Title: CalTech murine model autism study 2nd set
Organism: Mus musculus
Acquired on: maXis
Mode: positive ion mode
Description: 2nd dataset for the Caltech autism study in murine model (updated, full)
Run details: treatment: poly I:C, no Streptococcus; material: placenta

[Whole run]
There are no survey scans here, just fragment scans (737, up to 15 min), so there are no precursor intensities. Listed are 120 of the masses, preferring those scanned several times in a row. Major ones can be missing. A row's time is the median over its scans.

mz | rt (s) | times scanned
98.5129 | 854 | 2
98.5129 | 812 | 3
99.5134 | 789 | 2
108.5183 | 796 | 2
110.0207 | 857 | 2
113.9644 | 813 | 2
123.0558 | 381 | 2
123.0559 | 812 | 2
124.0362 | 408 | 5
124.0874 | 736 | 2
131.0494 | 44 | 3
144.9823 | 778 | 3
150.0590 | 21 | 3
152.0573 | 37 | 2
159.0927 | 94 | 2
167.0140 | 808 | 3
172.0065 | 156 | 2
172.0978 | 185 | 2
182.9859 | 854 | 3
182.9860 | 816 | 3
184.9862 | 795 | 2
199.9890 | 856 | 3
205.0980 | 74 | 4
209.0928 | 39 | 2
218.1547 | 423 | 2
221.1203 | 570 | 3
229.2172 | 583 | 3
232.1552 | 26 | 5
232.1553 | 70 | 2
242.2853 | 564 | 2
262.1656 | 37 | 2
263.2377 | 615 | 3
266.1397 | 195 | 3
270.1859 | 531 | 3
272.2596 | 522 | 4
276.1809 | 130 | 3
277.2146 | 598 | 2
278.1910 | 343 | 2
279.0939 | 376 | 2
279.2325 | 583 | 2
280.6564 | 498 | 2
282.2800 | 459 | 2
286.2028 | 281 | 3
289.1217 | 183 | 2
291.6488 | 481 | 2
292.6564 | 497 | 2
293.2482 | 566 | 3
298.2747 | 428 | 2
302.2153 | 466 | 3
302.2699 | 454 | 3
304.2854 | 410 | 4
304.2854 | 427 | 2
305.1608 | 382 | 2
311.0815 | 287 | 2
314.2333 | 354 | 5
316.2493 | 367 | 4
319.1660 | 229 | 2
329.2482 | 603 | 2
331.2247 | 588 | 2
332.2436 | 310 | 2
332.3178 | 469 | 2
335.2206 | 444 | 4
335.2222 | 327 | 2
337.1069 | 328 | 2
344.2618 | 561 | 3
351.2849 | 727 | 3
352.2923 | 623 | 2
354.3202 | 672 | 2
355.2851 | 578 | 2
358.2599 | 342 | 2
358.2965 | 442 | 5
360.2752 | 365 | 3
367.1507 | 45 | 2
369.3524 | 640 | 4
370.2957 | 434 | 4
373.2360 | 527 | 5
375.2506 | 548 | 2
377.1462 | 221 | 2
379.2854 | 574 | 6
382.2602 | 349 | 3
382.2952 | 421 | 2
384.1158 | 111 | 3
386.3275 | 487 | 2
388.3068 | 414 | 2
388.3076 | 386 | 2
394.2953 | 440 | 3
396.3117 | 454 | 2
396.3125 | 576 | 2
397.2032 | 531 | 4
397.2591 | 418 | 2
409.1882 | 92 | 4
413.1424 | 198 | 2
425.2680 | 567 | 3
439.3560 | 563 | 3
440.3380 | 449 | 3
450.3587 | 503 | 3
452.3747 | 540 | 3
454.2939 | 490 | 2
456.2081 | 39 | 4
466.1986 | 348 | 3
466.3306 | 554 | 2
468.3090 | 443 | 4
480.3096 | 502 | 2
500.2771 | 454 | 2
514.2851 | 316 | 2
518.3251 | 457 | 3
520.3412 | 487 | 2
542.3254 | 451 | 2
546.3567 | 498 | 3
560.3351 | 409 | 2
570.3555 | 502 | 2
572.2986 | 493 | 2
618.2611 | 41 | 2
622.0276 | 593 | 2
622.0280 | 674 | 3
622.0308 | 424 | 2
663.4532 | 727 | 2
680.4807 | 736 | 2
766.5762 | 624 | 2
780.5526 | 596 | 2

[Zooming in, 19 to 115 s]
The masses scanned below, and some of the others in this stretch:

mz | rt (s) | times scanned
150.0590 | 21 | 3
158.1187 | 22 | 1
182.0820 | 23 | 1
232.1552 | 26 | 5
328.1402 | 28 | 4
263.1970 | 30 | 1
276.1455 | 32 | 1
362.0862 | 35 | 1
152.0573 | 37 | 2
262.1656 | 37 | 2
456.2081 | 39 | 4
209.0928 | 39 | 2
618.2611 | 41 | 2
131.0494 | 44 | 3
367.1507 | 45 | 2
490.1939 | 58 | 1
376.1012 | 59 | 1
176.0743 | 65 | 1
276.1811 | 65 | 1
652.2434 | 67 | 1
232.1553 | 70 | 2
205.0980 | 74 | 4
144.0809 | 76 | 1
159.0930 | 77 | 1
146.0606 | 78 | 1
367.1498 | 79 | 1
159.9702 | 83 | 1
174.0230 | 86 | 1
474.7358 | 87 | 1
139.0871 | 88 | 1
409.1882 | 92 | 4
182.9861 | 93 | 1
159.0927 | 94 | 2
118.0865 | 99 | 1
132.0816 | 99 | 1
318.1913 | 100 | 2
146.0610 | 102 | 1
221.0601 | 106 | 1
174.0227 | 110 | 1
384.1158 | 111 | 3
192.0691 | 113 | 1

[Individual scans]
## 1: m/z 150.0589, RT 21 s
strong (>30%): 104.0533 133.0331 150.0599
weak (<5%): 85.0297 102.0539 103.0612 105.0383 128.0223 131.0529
[M+H]+ of C5H11NO2S, probably Methionine, CSCCC(N)C(=O)O. This scan alone may not settle the call.
Possible structures for C5H11NO2S [M+H]+ (probability):
  Methionine, CSCCC(N)C(=O)O (81%)
  not listed (19%)
Peak assignments:
  85.0297 C4H5O2+
  104.0533 C4H10NS+ (loss of CH2O2)
  133.0331 C5H9O2S+ (loss of NH3)
  150.0599 C5H12NO2S+ (precursor)

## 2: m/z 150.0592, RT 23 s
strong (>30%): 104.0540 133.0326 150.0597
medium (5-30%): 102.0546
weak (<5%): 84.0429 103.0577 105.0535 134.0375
[M+H]+ of C5H11NO2S: Methionine, CSCCC(N)C(=O)O.
Possible structures for C5H11NO2S [M+H]+ (probability):
  Methionine, CSCCC(N)C(=O)O (91%)
  not listed (9%)
Peak assignments:
  102.0546 C4H8NO2+ (loss of CH4S)
  104.0540 C4H10NS+ (loss of CH2O2)
  133.0326 C5H9O2S+ (loss of NH3)
  150.0597 C5H12NO2S+ (precursor)

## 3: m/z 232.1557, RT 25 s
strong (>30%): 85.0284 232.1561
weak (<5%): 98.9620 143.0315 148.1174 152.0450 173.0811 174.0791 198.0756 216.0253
The ion is C11H22NO4+. This scan alone may not settle the call.
Peak assignments:
  85.0284 C4H5O2+ (loss of C7H17NO2)
  173.0811 C8H13O4+ (loss of C3H9N)
  232.1561 C11H22NO4+ (precursor)

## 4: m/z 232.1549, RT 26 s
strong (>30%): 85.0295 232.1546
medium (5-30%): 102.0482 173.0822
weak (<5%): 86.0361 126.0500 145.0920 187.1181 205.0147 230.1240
The ion is C11H22NO4+. Likely class: Fatty Acyls. This scan alone may not settle the call.
Peak assignments:
  85.0295 C4H5O2+ (loss of C7H17NO2)
  173.0822 C8H13O4+ (loss of C3H9N)
  232.1546 C11H22NO4+ (precursor)

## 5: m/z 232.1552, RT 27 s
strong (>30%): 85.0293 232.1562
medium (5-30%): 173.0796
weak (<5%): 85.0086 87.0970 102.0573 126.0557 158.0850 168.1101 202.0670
The ion is C11H22NO4+.
Peak assignments:
  85.0293 C4H5O2+ (loss of C7H17NO2)
  126.0557 C6H8NO2+
  232.1562 C11H22NO4+ (precursor)

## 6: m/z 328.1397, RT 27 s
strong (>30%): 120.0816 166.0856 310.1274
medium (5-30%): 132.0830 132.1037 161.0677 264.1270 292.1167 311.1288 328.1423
Ion C15H22NO7+, likely [M+H]+ of C15H21NO7; structure open.

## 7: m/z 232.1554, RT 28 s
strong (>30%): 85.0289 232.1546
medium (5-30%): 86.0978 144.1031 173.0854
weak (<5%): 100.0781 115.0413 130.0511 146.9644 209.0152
The ion is C11H22NO4+.
Peak assignments:
  85.0289 C4H5O2+ (loss of C7H17NO2)
  86.0978 C5H12N+ (loss of C6H10O4)
  130.0511 C5H8NO3+ (loss of C6H14O)
  144.1031 C7H14NO2+ (loss of C4H8O2)
  232.1546 C11H22NO4+ (precursor)

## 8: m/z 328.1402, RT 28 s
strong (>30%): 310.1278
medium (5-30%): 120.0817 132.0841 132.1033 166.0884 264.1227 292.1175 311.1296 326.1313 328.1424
Ion C15H22NO7+, likely [M+H]+ of C15H21NO7; structure open.

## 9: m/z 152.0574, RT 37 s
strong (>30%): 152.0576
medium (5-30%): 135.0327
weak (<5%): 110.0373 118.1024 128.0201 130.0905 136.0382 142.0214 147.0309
Best ion formula, uncertain: C5H6N5O+.

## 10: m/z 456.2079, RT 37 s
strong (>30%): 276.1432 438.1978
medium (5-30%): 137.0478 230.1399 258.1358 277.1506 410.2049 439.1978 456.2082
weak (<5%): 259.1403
Best ion formula, uncertain: C18H34NO12+. This scan alone may not settle the call.
Peak assignments:
  230.1399 C11H20NO4+
  258.1358 C12H20NO5+ (loss of C6H14O7)
  410.2049 C17H32NO10+ (loss of CH2O2)
  438.1978 C18H32NO11+ (loss of H2O)
  456.2082 C18H34NO12+ (precursor)

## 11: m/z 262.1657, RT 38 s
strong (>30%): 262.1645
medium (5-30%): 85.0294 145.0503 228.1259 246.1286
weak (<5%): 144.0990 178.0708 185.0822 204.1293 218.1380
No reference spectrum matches. Formula: undetermined. Low-mass fragments fit 145.0503 C6H9O4+, 85.0294 C4H5O2+.

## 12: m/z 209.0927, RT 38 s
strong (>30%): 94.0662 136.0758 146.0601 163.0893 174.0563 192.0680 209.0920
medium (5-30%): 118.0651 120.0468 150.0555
The ion is C10H13N2O3+. This scan alone may not settle the call.
Peak assignments:
  94.0662 C6H8N+ (loss of C4H5NO3)
  118.0651 C8H8N+ (loss of C2H5NO3)
  136.0758 C8H10NO+ (loss of C2H3NO2)
  146.0601 C9H8NO+ (loss of CH5NO2)
  150.0555 C8H8NO2+ (loss of C2H5NO)
  174.0563 C10H8NO2+ (loss of H2O + NH3)
  209.0920 C10H13N2O3+ (precursor)

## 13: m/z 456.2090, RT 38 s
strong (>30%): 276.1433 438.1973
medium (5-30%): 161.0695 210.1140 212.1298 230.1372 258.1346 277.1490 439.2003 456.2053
Best ion formula, uncertain: C18H34NO12+. This scan alone may not settle the call.

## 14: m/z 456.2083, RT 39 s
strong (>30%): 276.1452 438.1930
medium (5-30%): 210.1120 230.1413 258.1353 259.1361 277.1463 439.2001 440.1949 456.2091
Best ion formula, uncertain: C18H34NO12+. This scan alone may not settle the call.

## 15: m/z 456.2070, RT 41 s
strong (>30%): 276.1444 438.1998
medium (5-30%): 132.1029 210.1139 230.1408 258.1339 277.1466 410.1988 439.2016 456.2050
Ion C18H34NO12+, likely [M+H]+ of C18H33NO12; structure open.

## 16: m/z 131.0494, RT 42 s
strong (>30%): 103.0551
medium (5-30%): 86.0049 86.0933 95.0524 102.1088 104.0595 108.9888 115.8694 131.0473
Ion C9H7O+, likely [M+H]+ of C9H6O; structure open. This scan alone may not settle the call.
Possible structures for C9H8O2 [M+H-H2O]+ (probability):
  Cinnamic acid, O=C(O)C=Cc1ccccc1 (12%)
  not listed (88%)
Peak assignments:
  103.0551 C8H7+ (loss of CO)

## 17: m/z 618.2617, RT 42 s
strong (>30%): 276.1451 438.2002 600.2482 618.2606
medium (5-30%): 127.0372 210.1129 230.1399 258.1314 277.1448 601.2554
Ion C24H44NO17+, likely [M+H]+ of C24H43NO17; structure open.
Peak assignments:
  210.1129 C11H16NO3+
  230.1399 C11H20NO4+
  276.1451 C12H22NO6+
  277.1448 C16H21O4+
  438.2002 C18H32NO11+ (loss of C6H12O6)
  618.2606 C24H44NO17+ (precursor)

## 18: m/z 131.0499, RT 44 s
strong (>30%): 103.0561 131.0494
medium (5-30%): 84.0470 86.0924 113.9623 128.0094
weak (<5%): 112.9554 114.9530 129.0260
Ion C9H7O+, likely [M+H]+ of C9H6O; structure open.

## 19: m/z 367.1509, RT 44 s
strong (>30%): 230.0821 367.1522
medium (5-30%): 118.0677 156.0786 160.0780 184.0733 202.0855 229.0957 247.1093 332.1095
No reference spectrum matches. Formula: undetermined.

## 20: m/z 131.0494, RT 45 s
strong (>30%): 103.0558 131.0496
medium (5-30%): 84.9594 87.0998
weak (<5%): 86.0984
The ion is C9H7O+. This scan alone may not settle the call.

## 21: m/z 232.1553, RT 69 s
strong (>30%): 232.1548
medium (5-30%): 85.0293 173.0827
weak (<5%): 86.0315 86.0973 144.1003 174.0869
Lipid CAR 4:0 (C11H21NO4, [M+H]+), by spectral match. The spectrum gives chain length, not branching or attachment site.
Peak assignments:
  85.0293 C4H5O2+ (loss of C7H17NO2)
  232.1548 C11H22NO4+ (precursor)

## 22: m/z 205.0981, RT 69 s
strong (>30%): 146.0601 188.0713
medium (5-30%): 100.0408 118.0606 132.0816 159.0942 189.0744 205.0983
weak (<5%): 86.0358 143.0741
[M+H]+ of C11H12N2O2, probably Tryptophan, NC(Cc1c[nH]c2ccccc12)C(=O)O. This scan alone may not settle the call.
Possible structures for C11H12N2O2 [M+H]+ (probability):
  Tryptophan, NC(Cc1c[nH]c2ccccc12)C(=O)O (72%)
  not listed (28%)
Peak assignments:
  132.0816 C9H10N+ (loss of C2H3NO2)
  146.0601 C9H8NO+ (loss of C2H5NO)
  188.0713 C11H10NO2+ (loss of NH3)
  205.0983 C11H13N2O2+ (precursor)

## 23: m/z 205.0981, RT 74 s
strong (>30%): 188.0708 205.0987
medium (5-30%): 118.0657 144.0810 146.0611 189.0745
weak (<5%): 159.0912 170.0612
C11H12N2O2, seen as [M+H]+. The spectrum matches Tryptophan, NC(Cc1c[nH]c2ccccc12)C(=O)O (MSI level 2). Alternative with the same formula: O=C(O)CNCc1c[nH]c2ccccc12.
Peak assignments:
  118.0657 C8H8N+ (loss of C3H5NO2)
  144.0810 C10H10N+ (loss of CH3NO2)
  146.0611 C9H8NO+ (loss of C2H5NO)
  170.0612 C11H8NO+ (loss of H2O + NH3)
  188.0708 C11H10NO2+ (loss of NH3)
  205.0987 C11H13N2O2+ (precursor)

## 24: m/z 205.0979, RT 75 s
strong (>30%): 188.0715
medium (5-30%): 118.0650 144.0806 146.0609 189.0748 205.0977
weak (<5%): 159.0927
[M+H]+ of Tryptophan (C11H12N2O2); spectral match. OC(=O)C(N)Cc1c[nH]c2ccccc12 Could also be O=C(O)CNCc1c[nH]c2ccccc12.
Peak assignments:
  118.0650 C8H8N+ (loss of C3H5NO2)
  144.0806 C10H10N+ (loss of CH3NO2)
  146.0609 C9H8NO+ (loss of C2H5NO)
  159.0927 C10H11N2+ (loss of CH2O2)
  188.0715 C11H10NO2+ (loss of NH3)
  205.0977 C11H13N2O2+ (precursor)

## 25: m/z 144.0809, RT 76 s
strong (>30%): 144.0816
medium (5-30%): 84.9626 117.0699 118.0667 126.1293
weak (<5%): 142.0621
The ion is C10H10N+. May be an in-source fragment.

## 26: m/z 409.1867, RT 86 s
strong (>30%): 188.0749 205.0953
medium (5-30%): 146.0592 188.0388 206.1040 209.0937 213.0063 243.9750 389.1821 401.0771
The ion is C22H25N4O4+. This scan alone may not settle the call.

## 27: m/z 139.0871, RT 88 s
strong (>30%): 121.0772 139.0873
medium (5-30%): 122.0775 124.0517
Ion C7H11N2O+, likely [M+H]+ of C7H10N2O; structure open.
Possible structures for C7H10N2O [M+H]+ (probability):
  2-hydroxy-1-methyl-3,4-dihydro-2H-pyridine-5-carbonitrile, CN1C=C(C#N)CCC1O (7%)
  (5-cyclopropyl-1H-imidazol-2-yl)methanol, OCc1ncc(C2CC2)[nH]1 (3%)
  not listed (90%)
Peak assignments:
  121.0772 C7H9N2+ (loss of H2O)
  139.0873 C7H11N2O+ (precursor)

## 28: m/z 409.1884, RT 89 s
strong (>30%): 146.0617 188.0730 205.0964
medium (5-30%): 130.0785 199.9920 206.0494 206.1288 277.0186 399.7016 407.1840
Best ion formula, uncertain: C22H25N4O4+.

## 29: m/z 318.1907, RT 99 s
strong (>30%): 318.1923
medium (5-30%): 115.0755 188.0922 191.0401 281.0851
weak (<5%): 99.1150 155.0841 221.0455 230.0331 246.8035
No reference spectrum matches. Formula: undetermined. Low-mass fragments fit 115.0755 C6H11O2+.

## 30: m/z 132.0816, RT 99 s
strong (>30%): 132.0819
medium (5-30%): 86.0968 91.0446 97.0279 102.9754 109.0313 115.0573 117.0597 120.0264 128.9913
The ion is C9H10N+. This scan alone may not settle the call.

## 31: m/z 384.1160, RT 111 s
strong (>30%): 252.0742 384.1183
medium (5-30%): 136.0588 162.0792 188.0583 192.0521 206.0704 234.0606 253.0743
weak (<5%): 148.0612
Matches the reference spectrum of S-N6-succinyladenosine. Formula C14H17N5O8, ion [M+H]+, structure O=C(O)CC(Nc1ncnc2c1ncn2C1OC(CO)C(O)C1O)C(=O)O. Regioisomers cannot be ruled out by MS2.
Peak assignments:
  148.0612 C5H10NO4+
  188.0583 C8H6N5O+ (loss of C6H12O7)
  234.0606 C6H10N4O6+•
  252.0742 C9H10N5O4+ (loss of C5H8O4)
  384.1183 C14H18N5O8+ (precursor)

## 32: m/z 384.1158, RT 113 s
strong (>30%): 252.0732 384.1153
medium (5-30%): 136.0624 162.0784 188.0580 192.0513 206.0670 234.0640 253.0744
[M+H]+ of S-N6-succinyladenosine (C14H17N5O8); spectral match. O=C(O)CC(Nc1ncnc2c1ncn2C1OC(CO)C(O)C1O)C(=O)O A positional isomer or stereoisomer could give the same spectrum.
Peak assignments:
  136.0624 C5H6N5+ protonated adenine
  162.0784 C7H8N5+
  188.0580 C8H6N5O+ (loss of C6H12O7)
  192.0513 C6H10NO6+ (loss of C8H8N4O2)
  206.0670 C7H12NO6+ (loss of C7H6N4O2)
  234.0640 C9H8N5O3+ (loss of C5H10O5)
  384.1153 C14H18N5O8+ (precursor)

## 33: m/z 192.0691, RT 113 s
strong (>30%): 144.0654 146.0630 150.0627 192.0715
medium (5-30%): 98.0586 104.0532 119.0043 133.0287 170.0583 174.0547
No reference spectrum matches. Formula: undetermined. Mass differences fit CH2O2 to 146.0630, CH4S to 144.0654.

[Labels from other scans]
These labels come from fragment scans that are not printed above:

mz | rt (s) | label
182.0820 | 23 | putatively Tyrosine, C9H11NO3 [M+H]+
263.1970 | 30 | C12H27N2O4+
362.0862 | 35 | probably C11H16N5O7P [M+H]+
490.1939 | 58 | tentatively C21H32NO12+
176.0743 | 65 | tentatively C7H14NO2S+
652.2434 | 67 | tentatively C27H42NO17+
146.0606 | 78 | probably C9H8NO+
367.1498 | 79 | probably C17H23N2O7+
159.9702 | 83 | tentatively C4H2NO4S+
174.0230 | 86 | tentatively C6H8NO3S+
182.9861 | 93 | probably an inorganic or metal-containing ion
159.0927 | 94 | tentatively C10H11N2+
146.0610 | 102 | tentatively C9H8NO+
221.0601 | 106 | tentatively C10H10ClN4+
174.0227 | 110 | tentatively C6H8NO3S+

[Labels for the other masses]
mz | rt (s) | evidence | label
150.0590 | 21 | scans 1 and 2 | likely Methionine, C5H11NO2S [M+H]+
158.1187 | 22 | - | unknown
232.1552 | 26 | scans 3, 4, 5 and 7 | probably C11H22NO4+
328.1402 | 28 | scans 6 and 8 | probably C15H21NO7 [M+H]+
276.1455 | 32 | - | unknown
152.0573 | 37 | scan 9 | tentatively C5H6N5O+
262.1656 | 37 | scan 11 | unknown
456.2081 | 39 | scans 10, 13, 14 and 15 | probably C18H33NO12 [M+H]+
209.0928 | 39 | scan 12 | probably C10H13N2O3+
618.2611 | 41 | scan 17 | probably C24H43NO17 [M+H]+
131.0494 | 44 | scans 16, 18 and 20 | probably C9H6O [M+H]+
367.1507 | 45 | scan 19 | unknown
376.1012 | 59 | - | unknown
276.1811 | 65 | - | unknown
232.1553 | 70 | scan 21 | putatively CAR 4:0, C11H21NO4 [M+H]+
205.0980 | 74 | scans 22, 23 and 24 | likely Tryptophan, C11H12N2O2 [M+H]+
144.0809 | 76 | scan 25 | probably C10H10N+
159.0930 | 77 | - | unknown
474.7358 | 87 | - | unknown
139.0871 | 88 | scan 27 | probably C7H10N2O [M+H]+
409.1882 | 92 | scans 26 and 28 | probably C22H25N4O4+
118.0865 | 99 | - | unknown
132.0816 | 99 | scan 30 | probably C9H10N+
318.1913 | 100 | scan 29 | unknown
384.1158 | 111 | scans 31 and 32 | putatively S-N6-succinyladenosine, C14H17N5O8 [M+H]+
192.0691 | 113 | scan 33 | unknown